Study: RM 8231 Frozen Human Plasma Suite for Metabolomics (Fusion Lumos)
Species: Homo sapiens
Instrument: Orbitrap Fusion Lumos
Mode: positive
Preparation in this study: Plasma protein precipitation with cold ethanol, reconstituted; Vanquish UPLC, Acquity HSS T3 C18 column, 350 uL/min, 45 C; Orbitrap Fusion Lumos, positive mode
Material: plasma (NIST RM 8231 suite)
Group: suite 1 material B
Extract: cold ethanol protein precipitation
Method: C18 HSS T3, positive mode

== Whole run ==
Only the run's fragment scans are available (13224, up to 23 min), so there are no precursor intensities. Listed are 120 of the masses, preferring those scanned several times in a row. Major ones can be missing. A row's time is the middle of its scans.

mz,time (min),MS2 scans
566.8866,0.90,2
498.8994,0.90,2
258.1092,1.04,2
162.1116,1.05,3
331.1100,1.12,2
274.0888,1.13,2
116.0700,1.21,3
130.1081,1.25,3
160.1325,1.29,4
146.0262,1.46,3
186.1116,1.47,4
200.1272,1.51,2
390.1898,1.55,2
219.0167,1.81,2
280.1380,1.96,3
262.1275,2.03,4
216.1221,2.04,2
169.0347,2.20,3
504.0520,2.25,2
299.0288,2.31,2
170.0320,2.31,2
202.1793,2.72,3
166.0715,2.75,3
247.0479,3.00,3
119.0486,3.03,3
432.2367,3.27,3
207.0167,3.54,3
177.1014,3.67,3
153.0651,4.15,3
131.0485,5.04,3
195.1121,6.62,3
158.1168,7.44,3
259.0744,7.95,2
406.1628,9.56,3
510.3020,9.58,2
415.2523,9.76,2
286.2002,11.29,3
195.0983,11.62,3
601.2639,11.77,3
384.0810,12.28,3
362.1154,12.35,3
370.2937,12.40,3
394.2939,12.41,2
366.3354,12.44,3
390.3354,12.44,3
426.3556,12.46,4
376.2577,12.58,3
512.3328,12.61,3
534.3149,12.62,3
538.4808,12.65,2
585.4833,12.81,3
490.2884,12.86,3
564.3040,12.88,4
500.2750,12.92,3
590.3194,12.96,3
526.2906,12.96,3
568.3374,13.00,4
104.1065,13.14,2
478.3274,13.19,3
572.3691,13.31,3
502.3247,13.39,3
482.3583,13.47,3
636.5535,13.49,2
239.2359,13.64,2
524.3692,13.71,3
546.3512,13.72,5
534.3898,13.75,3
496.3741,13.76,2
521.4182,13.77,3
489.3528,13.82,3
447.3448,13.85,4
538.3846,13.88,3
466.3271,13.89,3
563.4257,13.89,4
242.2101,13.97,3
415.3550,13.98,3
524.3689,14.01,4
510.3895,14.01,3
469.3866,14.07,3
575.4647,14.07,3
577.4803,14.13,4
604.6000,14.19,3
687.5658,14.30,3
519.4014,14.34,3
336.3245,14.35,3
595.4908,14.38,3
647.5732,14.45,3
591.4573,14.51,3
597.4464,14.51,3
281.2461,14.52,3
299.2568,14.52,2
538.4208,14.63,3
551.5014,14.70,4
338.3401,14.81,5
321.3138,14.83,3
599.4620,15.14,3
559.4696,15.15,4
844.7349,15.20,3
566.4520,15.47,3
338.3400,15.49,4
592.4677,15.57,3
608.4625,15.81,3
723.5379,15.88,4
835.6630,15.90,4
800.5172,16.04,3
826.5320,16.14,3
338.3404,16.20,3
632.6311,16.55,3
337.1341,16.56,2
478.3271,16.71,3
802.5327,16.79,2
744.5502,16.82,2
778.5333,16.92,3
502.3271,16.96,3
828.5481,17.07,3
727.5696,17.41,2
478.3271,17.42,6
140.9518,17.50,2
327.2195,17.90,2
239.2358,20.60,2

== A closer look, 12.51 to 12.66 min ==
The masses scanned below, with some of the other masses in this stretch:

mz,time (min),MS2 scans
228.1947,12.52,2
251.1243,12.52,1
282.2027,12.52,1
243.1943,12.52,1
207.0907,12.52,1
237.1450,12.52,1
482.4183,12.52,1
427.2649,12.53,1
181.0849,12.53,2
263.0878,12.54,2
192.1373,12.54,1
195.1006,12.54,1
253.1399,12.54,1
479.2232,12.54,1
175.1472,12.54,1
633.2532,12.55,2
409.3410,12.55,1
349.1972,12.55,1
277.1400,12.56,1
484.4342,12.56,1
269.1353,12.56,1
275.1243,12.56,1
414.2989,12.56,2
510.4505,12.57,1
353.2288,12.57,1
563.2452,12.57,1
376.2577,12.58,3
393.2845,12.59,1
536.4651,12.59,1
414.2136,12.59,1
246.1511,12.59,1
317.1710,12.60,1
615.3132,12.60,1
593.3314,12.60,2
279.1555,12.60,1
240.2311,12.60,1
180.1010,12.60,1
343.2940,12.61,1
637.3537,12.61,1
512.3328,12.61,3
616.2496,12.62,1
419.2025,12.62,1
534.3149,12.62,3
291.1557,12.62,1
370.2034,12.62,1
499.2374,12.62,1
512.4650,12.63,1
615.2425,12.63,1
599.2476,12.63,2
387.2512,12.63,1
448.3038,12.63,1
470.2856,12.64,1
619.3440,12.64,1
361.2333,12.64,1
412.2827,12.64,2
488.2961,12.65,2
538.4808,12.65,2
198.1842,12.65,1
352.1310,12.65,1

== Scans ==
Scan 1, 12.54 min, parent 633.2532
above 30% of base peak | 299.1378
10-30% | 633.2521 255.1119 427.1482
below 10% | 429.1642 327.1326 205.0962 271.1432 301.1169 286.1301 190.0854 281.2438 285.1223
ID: Ion formula probably C33H37N4O9+.

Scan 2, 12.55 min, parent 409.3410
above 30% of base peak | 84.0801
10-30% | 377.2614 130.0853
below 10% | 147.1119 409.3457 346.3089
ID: Likely formula C24H44N2O3 ([M+H]+, ion C24H45N2O3+). Class: Carboxylic acids and derivatives.
Assigned peaks: 84.0801 C5H10N+ | 130.0853 C6H12NO2+ | 147.1119 C6H15N2O2+ | 346.3089 C23H40NO+ loss of CH5NO2

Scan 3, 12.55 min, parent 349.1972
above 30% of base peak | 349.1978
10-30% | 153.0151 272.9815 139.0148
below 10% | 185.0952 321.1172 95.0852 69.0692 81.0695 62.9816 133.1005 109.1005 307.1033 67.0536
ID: Ion formula probably C18H30NaO5+.
Assigned peaks: 67.0536 C5H7+ | 69.0692 C5H9+ | 81.0695 C6H9+ | 95.0852 C7H11+ | 109.1005 C8H13+ | 133.1005 C10H13+ | 153.0151 C5H6NaO4+ | 185.0952 C13H13O+ | 349.1978 C18H30NaO5+ precursor

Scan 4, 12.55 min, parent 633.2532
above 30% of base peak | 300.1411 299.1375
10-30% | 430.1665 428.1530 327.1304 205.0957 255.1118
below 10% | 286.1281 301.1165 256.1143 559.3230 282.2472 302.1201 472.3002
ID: Ion formula probably C33H37N4O9+.
Assigned peaks: 205.0957 C11H13N2O2+ | 255.1118 C15H15N2O2+ | 299.1375 C17H19N2O3+ | 300.1411 C14H22NO6+ | 301.1165 C16H17N2O4+ | 302.1201 C13H20NO7+ | 327.1304 C18H19N2O4+ | 428.1530 C22H24N2O7+• | 430.1665 C17H26N4O9+•

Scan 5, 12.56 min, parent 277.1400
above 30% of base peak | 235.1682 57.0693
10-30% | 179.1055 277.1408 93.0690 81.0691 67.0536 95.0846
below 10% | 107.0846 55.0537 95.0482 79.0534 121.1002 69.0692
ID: Likely formula C14H22O4 ([M+Na]+, ion C14H22NaO4+).
Assigned peaks: 55.0537 C4H7+ | 57.0693 C4H9+ | 67.0536 C5H7+ | 69.0692 C5H9+ | 79.0534 C6H7+ | 81.0691 C6H9+ | 93.0690 C7H9+ | 95.0482 C6H7O+ | 95.0846 C7H11+ | 107.0846 C8H11+ | 121.1002 C9H13+ | 179.1055 C11H15O2+ loss of C3H7NaO2 | 277.1408 C14H22NaO4+ precursor

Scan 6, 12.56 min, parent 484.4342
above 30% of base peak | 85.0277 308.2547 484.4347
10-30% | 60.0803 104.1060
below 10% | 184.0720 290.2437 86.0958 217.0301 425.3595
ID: CAR 22:0, C29H57NO4, [M+H]+; acylcarnitine by its class-specific fragments.
Assigned peaks: 60.0803 C3H10N+ | 85.0277 C4H5O2+ | 86.0958 C5H12N+ | 104.1060 C5H14NO+ | 425.3595 C26H49O4+ loss of C3H9N | 484.4347 C29H58NO4+ precursor

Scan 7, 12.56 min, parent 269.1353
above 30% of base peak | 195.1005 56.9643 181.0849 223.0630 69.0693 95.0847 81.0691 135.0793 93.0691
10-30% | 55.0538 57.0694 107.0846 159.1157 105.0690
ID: Fragments with one fitting formula: 159.1157 C12H15+, 135.0793 C9H11O+, 107.0846 C8H11+, 105.0690 C8H9+, 95.0847 C7H11+, 93.0691 C7H9+, 81.0691 C6H9+, 69.0693 C5H9+, 57.0694 C4H9+, 55.0538 C4H7+.

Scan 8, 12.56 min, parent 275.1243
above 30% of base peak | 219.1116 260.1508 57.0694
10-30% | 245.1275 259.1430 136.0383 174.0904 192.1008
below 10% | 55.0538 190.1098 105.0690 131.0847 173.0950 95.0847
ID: Ion formula probably C14H20NaO4+. This ion alone may not settle the call.

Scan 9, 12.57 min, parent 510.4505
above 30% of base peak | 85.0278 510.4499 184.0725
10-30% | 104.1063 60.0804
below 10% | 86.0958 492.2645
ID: Level 3: CAR 24:1 | C31H59NO4 | [M+H]+.
Assigned peaks: 60.0804 C3H10N+ | 85.0278 C4H5O2+ | 86.0958 C5H12N+ | 104.1063 C5H14NO+ | 510.4499 C31H60NO4+ precursor

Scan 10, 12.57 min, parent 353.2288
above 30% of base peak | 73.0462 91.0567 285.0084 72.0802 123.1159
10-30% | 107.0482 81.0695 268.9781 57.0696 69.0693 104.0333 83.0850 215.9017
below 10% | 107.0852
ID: Reads as siloxane background ion.

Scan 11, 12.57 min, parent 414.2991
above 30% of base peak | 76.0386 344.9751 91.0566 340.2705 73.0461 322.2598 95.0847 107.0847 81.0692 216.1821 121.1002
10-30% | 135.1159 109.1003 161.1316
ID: [M+H-2H2O]+ of C26H43NO5; probably Glycoursodeoxycholic acid, CC(CCC(=O)NCC(=O)O)C1CCC2C3C(O)CC4CC(O)CCC4(C)C3CCC12C or a near isomer.
Assigned peaks: 76.0386 C2H6NO2+ | 81.0692 C6H9+ | 95.0847 C7H11+ | 107.0847 C8H11+ | 109.1003 C8H13+ | 121.1002 C9H13+ | 135.1159 C10H15+ | 161.1316 C12H17+
Possible structures (probability): Glycoursodeoxycholic acid, CC(CCC(=O)NCC(=O)O)C1CCC2C3C(O)CC4CC(O)CCC4(C)C3CCC12C as [M+H-2H2O]+: 0.17 | CC(CCC(=O)NCC(=O)O)C1CCC2C3CC=C4CC(O)CCC4(C)C3CCC12C as [M+H-H2O]+: 0.10 | Glycohyodeoxycholic acid, CC(CCC(=O)NCC(=O)O)C1CCC2C3CC(O)C4CC(O)CCC4(C)C3CCC12C as [M+H-2H2O]+: 0.08 | other: 0.65

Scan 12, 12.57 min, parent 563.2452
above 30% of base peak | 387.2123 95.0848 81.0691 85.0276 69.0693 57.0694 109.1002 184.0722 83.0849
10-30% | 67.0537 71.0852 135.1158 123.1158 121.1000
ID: Neutral losses: C6H8O6 to 387.2123. Fragments with one fitting formula: 135.1158 C10H15+, 123.1158 C9H15+, 121.1000 C9H13+, 109.1002 C8H13+, 95.0848 C7H11+, 85.0276 C4H5O2+, 83.0849 C6H11+, 81.0691 C6H9+, 71.0852 C5H11+, 69.0693 C5H9+, 67.0537 C5H7+, 57.0694 C4H9+. Candidate ion formulas, none certain: C29H39O11+ 0.34.

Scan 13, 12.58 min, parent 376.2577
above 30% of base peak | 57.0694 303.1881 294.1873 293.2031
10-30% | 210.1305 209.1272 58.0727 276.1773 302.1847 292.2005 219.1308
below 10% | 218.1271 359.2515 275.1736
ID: [M+H]+ of C21H33N3O3; best candidate, uncertain: CC(C)(C)C(=O)Nc1cc(NC(=O)C(C)(C)C)cc(NC(=O)C(C)(C)C)c1.

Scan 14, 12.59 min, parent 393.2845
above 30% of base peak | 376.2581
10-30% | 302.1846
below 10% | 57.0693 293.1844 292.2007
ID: Comes out with scan 13, and together they fit one molecule, C21H33N3O3, as [M+H]+ there and [M+NH4]+ here. So this ion is probably C21H37N4O3+.

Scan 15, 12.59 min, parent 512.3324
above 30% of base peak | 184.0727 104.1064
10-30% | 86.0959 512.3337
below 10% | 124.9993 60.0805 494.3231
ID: Tentatively the lipid LPC 16:0;O (C24H50NO8P, [M+H]+).
Assigned peaks: 60.0805 C3H10N+ | 86.0959 C5H12N+ | 104.1064 C5H14NO+ | 124.9993 C2H6O4P+ | 184.0727 C5H15NO4P+ | 512.3337 C24H51NO8P+ precursor

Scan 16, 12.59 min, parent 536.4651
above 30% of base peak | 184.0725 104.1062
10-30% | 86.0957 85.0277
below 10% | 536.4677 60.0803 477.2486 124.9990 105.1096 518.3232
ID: Fragments with one fitting formula: 104.1062 C5H14NO+, 86.0957 C5H12N+, 85.0277 C4H5O2+, 60.0803 C3H10N+. Possible markers: 104.1062 (choline), 85.0277 (the acylcarnitine marker).

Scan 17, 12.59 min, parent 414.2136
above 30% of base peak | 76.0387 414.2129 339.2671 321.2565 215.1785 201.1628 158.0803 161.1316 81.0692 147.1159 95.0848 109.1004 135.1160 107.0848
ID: Appears at about the same time as scan 13, and the two masses fit one molecule, C21H33N3O3, as [M+H]+ there and [M+K]+ here. So this ion is probably C21H33KN3O3+.
Assigned peaks: 76.0387 C2H6NO2+ | 81.0692 C6H9+ | 95.0848 C7H11+ | 107.0848 C8H11+ | 109.1004 C8H13+ | 135.1160 C10H15+ | 147.1159 C11H15+ | 158.0803 C7H12NO3+ | 161.1316 C12H17+ | 201.1628 C15H21+ | 215.1785 C16H23+ | 414.2129 C21H33KN3O3+ precursor

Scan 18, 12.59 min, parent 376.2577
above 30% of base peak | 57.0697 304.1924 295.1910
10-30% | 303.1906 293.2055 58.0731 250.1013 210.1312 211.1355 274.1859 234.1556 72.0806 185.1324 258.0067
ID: Ion formula probably C21H34N3O3+. A better scan would help confirm this.

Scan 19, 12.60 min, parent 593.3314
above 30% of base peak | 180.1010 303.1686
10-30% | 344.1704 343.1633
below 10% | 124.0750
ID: Likely Urobilinogen, CCC1=C(C)C(Cc2[nH]c(Cc3[nH]c(CC4NC(=O)C(C)=C4CC)c(C)c3CCC(=O)O)c(CCC(=O)O)c2C)NC1=O (C33H44N4O6, [M+H]+). Class: Tetrapyrroles and derivatives.
Assigned peaks: 124.0750 C7H10NO+ | 180.1010 C10H14NO2+ | 303.1686 C17H23N2O3+ | 343.1633 C19H23N2O4+ | 344.1704 C19H24N2O4+•
Possible structures for C33H44N4O6 [M+H]+ (probability): Urobilinogen, CCC1=C(C)C(Cc2[nH]c(Cc3[nH]c(CC4NC(=O)C(C)=C4CC)c(C)c3CCC(=O)O)c(CCC(=O)O)c2C)NC1=O: 0.70 | CCC1=C(C)C(Cc2[nH]c(Cc3[nH]c(CC4NC(=O)C(CC)=C4C)c(C)c3CCC(=O)O)c(CCC(=O)O)c2C)NC1=O: 0.06 | other: 0.24

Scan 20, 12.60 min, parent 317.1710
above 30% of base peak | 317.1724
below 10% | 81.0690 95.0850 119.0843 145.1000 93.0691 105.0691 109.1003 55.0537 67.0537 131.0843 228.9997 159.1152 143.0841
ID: Fragments with one fitting formula: 159.1152 C12H15+, 145.1000 C11H13+, 131.0843 C10H11+, 119.0843 C9H11+, 109.1003 C8H13+, 105.0691 C8H9+, 95.0850 C7H11+, 93.0691 C7H9+, 81.0690 C6H9+, 67.0537 C5H7+, 55.0537 C4H7+. Candidate ion formulas, none certain: C17H26NaO4+ 0.08.

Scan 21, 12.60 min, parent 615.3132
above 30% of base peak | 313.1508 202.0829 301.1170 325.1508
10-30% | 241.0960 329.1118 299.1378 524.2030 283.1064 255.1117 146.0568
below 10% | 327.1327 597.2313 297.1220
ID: Appears at about the same time as scan 19, and together they fit one molecule, C33H44N4O6, as [M+H]+ there and [M+Na]+ here. That would make the ion C33H44N4NaO6+.
Assigned peaks: 146.0568 C7H9NNaO+ | 202.0829 C10H13NNaO2+ | 313.1508 C16H22N2NaO3+ | 325.1508 C17H22N2NaO3+ | 327.1327 C21H20NaO2+
Possible structures for C33H44N4O6 [M+Na]+ (probability): Urobilinogen, CCC1=C(C)C(Cc2[nH]c(Cc3[nH]c(CC4NC(=O)C(C)=C4CC)c(C)c3CCC(=O)O)c(CCC(=O)O)c2C)NC1=O: 0.46 | other: 0.54

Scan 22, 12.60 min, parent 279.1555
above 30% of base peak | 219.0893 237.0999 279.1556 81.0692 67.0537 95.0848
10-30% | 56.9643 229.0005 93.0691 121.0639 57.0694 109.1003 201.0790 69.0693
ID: Ion formula probably C14H24NaO4+. This ion alone may not settle the call.

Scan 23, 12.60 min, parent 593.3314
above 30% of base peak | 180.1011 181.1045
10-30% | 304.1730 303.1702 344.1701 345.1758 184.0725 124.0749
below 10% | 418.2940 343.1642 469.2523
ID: [M+H]+ of C33H44N4O6; best candidate, uncertain: Urobilinogen, CCC1=C(C)C(Cc2[nH]c(Cc3[nH]c(CC4NC(=O)C(C)=C4CC)c(C)c3CCC(=O)O)c(CCC(=O)O)c2C)NC1=O. Class: Tetrapyrroles and derivatives.
Assigned peaks: 124.0749 C7H10NO+ | 180.1011 C10H14NO2+ | 303.1702 C20H21N3+• | 304.1730 C14H26NO6+ | 344.1701 C19H24N2O4+•
Possible structures for C33H44N4O6 [M+H]+ (probability): Urobilinogen, CCC1=C(C)C(Cc2[nH]c(Cc3[nH]c(CC4NC(=O)C(C)=C4CC)c(C)c3CCC(=O)O)c(CCC(=O)O)c2C)NC1=O: 0.63 | CCC1=C(C)C(Cc2[nH]c(Cc3[nH]c(CC4NC(=O)C(CC)=C4C)c(C)c3CCC(=O)O)c(CCC(=O)O)c2C)NC1=O: 0.06 | other: 0.31

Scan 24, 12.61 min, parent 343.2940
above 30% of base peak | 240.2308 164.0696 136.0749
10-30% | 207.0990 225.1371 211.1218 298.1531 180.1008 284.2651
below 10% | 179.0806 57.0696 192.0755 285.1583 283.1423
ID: Composition C19H39N2O3+; not identified further.
Assigned peaks: 57.0696 C4H9+ | 136.0749 C8H10NO+ | 180.1008 C10H14NO2+ | 240.2308 C15H30NO+

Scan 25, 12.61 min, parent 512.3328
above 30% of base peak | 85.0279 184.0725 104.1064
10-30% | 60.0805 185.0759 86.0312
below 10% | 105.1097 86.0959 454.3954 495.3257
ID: Tentatively the lipid LPC 16:0;O (C24H50NO8P, [M+H]+).
Assigned peaks: 60.0805 C3H10N+ | 85.0279 C4H5O2+ | 86.0959 C5H12N+ | 104.1064 C5H14NO+ | 184.0725 C5H15NO4P+

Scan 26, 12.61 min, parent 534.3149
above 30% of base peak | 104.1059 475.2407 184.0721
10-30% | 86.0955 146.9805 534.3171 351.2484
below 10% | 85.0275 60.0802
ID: Comes out with scan 15, and together they fit one molecule, C24H50NO8P, as [M+H]+ there and [M+Na]+ here. Tentatively the lipid LPC 16:0;O (C24H50NO8P, [M+Na]+).
Assigned peaks: 60.0802 C3H10N+ | 85.0275 C4H5O2+ | 86.0955 C5H12N+ | 104.1059 C5H14NO+ | 146.9805 C2H5NaO4P+ | 351.2484 C19H36NaO4+ | 475.2407 C21H41NaO8P+ loss of C3H9N | 534.3171 C24H50NNaO8P+ precursor

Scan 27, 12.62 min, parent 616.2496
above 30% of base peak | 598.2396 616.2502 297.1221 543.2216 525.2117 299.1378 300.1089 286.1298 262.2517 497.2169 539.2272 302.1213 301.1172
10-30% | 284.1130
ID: Best formula C34H32F3N5O3 as [M+H]+; not identified further.
Assigned peaks: 286.1298 C11H17FN5O3+ | 297.1221 C17H17N2O3+ | 299.1378 C17H19N2O3+ | 300.1089 C19H15F3+• | 301.1172 C19H16F3+ | 302.1213 C14H17F3N2O2+• | 497.2169 C32H28F3N2+ | 525.2117 C33H28F3N2O+ loss of CH5N3O2 | 543.2216 C33H30F3N2O2+ loss of CH3N3O | 598.2396 C34H31F3N5O2+ loss of H2O | 616.2502 C34H33F3N5O3+ precursor

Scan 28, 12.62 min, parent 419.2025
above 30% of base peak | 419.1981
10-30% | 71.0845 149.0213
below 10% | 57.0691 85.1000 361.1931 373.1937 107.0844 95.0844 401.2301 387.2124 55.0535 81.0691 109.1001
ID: Fragments with one fitting formula: 109.1001 C8H13+, 107.0844 C8H11+, 95.0844 C7H11+, 85.1000 C6H13+, 81.0691 C6H9+, 71.0845 C5H11+, 57.0691 C4H9+, 55.0535 C4H7+.

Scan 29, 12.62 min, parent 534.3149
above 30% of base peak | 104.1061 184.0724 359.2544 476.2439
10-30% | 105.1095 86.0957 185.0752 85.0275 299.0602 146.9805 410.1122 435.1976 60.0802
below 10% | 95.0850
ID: Elutes with scan 15, and together they fit one molecule, C24H50NO8P, as [M+H]+ there and [M+Na]+ here. Tentatively the lipid LPC 16:0;O (C24H50NO8P, [M+Na]+).
Assigned peaks: 60.0802 C3H10N+ | 85.0275 C4H5O2+ | 86.0957 C5H12N+ | 95.0850 C7H11+ | 104.1061 C5H14NO+ | 146.9805 C2H5NaO4P+ | 359.2544 C23H35O3+

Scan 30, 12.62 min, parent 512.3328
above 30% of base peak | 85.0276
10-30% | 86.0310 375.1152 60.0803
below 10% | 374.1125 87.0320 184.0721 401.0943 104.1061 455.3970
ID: Tentatively the lipid LPC 16:0;O (C24H50NO8P, [M+H]+).
Assigned peaks: 60.0803 C3H10N+ | 85.0276 C4H5O2+ | 104.1061 C5H14NO+ | 184.0721 C5H15NO4P+

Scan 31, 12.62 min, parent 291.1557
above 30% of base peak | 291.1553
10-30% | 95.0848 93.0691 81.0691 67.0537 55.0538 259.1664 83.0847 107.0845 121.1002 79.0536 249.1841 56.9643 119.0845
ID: Likely formula C15H24O4 ([M+Na]+, ion C15H24NaO4+).
Assigned peaks: 55.0538 C4H7+ | 67.0537 C5H7+ | 79.0536 C6H7+ | 81.0691 C6H9+ | 83.0847 C6H11+ | 93.0691 C7H9+ | 95.0848 C7H11+ | 107.0845 C8H11+ | 119.0845 C9H11+ | 121.1002 C9H13+ | 291.1553 C15H24NaO4+ precursor

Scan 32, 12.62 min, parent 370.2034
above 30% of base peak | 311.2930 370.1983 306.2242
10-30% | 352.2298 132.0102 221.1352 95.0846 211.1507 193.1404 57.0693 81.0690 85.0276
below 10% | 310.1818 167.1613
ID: Fragments with one fitting formula: 95.0846 C7H11+, 85.0276 C4H5O2+, 81.0690 C6H9+, 57.0693 C4H9+.

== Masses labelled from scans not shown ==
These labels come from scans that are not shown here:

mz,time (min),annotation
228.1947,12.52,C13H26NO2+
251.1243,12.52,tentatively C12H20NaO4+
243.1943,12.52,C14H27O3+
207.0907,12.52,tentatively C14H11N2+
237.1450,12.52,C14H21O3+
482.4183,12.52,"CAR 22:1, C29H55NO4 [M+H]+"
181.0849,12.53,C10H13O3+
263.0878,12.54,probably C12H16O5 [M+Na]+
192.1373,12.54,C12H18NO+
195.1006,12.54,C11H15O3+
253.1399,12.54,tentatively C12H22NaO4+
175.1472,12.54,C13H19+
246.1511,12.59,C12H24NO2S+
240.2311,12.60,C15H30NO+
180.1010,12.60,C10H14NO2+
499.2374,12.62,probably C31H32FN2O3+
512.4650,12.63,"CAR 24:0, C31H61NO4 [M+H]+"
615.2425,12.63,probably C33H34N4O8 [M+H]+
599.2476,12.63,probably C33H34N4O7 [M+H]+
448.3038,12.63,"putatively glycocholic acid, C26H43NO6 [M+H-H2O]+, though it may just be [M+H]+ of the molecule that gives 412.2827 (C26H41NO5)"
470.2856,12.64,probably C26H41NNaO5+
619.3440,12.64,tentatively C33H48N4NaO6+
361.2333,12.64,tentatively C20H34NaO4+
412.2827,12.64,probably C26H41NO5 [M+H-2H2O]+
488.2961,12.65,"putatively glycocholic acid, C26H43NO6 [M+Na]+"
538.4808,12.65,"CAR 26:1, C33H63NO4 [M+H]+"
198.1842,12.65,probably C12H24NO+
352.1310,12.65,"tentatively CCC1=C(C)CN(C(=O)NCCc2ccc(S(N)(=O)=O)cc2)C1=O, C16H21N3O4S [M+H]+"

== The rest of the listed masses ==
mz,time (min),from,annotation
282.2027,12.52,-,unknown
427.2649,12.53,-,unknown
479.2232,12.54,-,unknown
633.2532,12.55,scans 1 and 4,tentatively C33H37N4O9+
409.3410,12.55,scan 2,probably C24H44N2O3 [M+H]+
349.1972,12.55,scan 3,tentatively C18H30NaO5+
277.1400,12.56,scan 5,probably C14H22O4 [M+Na]+
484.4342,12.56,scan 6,"CAR 22:0, C29H57NO4 [M+H]+"
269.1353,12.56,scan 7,unknown
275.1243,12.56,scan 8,tentatively C14H20NaO4+
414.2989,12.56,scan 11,"likely Glycoursodeoxycholic acid or an isomer, C26H43NO5 [M+H-2H2O]+"
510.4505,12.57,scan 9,"CAR 24:1, C31H59NO4 [M+H]+"
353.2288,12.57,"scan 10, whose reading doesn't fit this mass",unknown
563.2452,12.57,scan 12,unknown
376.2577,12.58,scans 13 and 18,"tentatively CC(C)(C)C(=O)Nc1cc(NC(=O)C(C)(C)C)cc(NC(=O)C(C)(C)C)c1, C21H33N3O3 [M+H]+, usually a lab contaminant"
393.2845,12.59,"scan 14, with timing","probably [M+NH4]+ of the molecule that gives 376.2577 (C21H33N3O3), usually a lab contaminant"
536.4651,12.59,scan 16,unknown
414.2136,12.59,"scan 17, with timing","probably [M+K]+ of the molecule that gives 376.2577 (C21H33N3O3), usually a lab contaminant"
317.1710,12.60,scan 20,unknown
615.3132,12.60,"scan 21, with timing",probably [M+Na]+ of the molecule that gives 593.3314 (likely Urobilinogen)
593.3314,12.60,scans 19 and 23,"likely Urobilinogen, C33H44N4O6 [M+H]+"
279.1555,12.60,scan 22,tentatively C14H24NaO4+
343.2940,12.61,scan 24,C19H39N2O3+
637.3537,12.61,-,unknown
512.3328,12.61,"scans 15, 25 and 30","tentatively LPC 16:0;O, C24H50NO8P [M+H]+"
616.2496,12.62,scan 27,probably C34H32F3N5O3 [M+H]+
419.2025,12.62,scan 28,unknown
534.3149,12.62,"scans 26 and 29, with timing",probably [M+Na]+ of the molecule that gives 512.3328 (tentatively LPC 16:0;O)
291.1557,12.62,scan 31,probably C15H24O4 [M+Na]+
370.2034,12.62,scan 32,unknown
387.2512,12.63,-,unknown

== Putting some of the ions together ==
- At 12.58 min, 3 masses probably come from one molecule, tentatively CC(C)(C)C(=O)Nc1cc(NC(=O)C(C)(C)C)cc(NC(=O)C(C)(C)C)c1 (C21H33N3O3), usually a lab contaminant: 376.2577 [M+H]+, 393.2845 [M+NH4]+ and 414.2136 [M+K]+.
- At 12.60 min, 2 masses probably come from one molecule, likely Urobilinogen (C33H44N4O6): 593.3314 [M+H]+ and 615.3132 [M+Na]+.
- At 12.61 min, 2 masses probably come from one molecule, tentatively LPC 16:0;O (C24H50NO8P): 512.3328 [M+H]+ and 534.3149 [M+Na]+.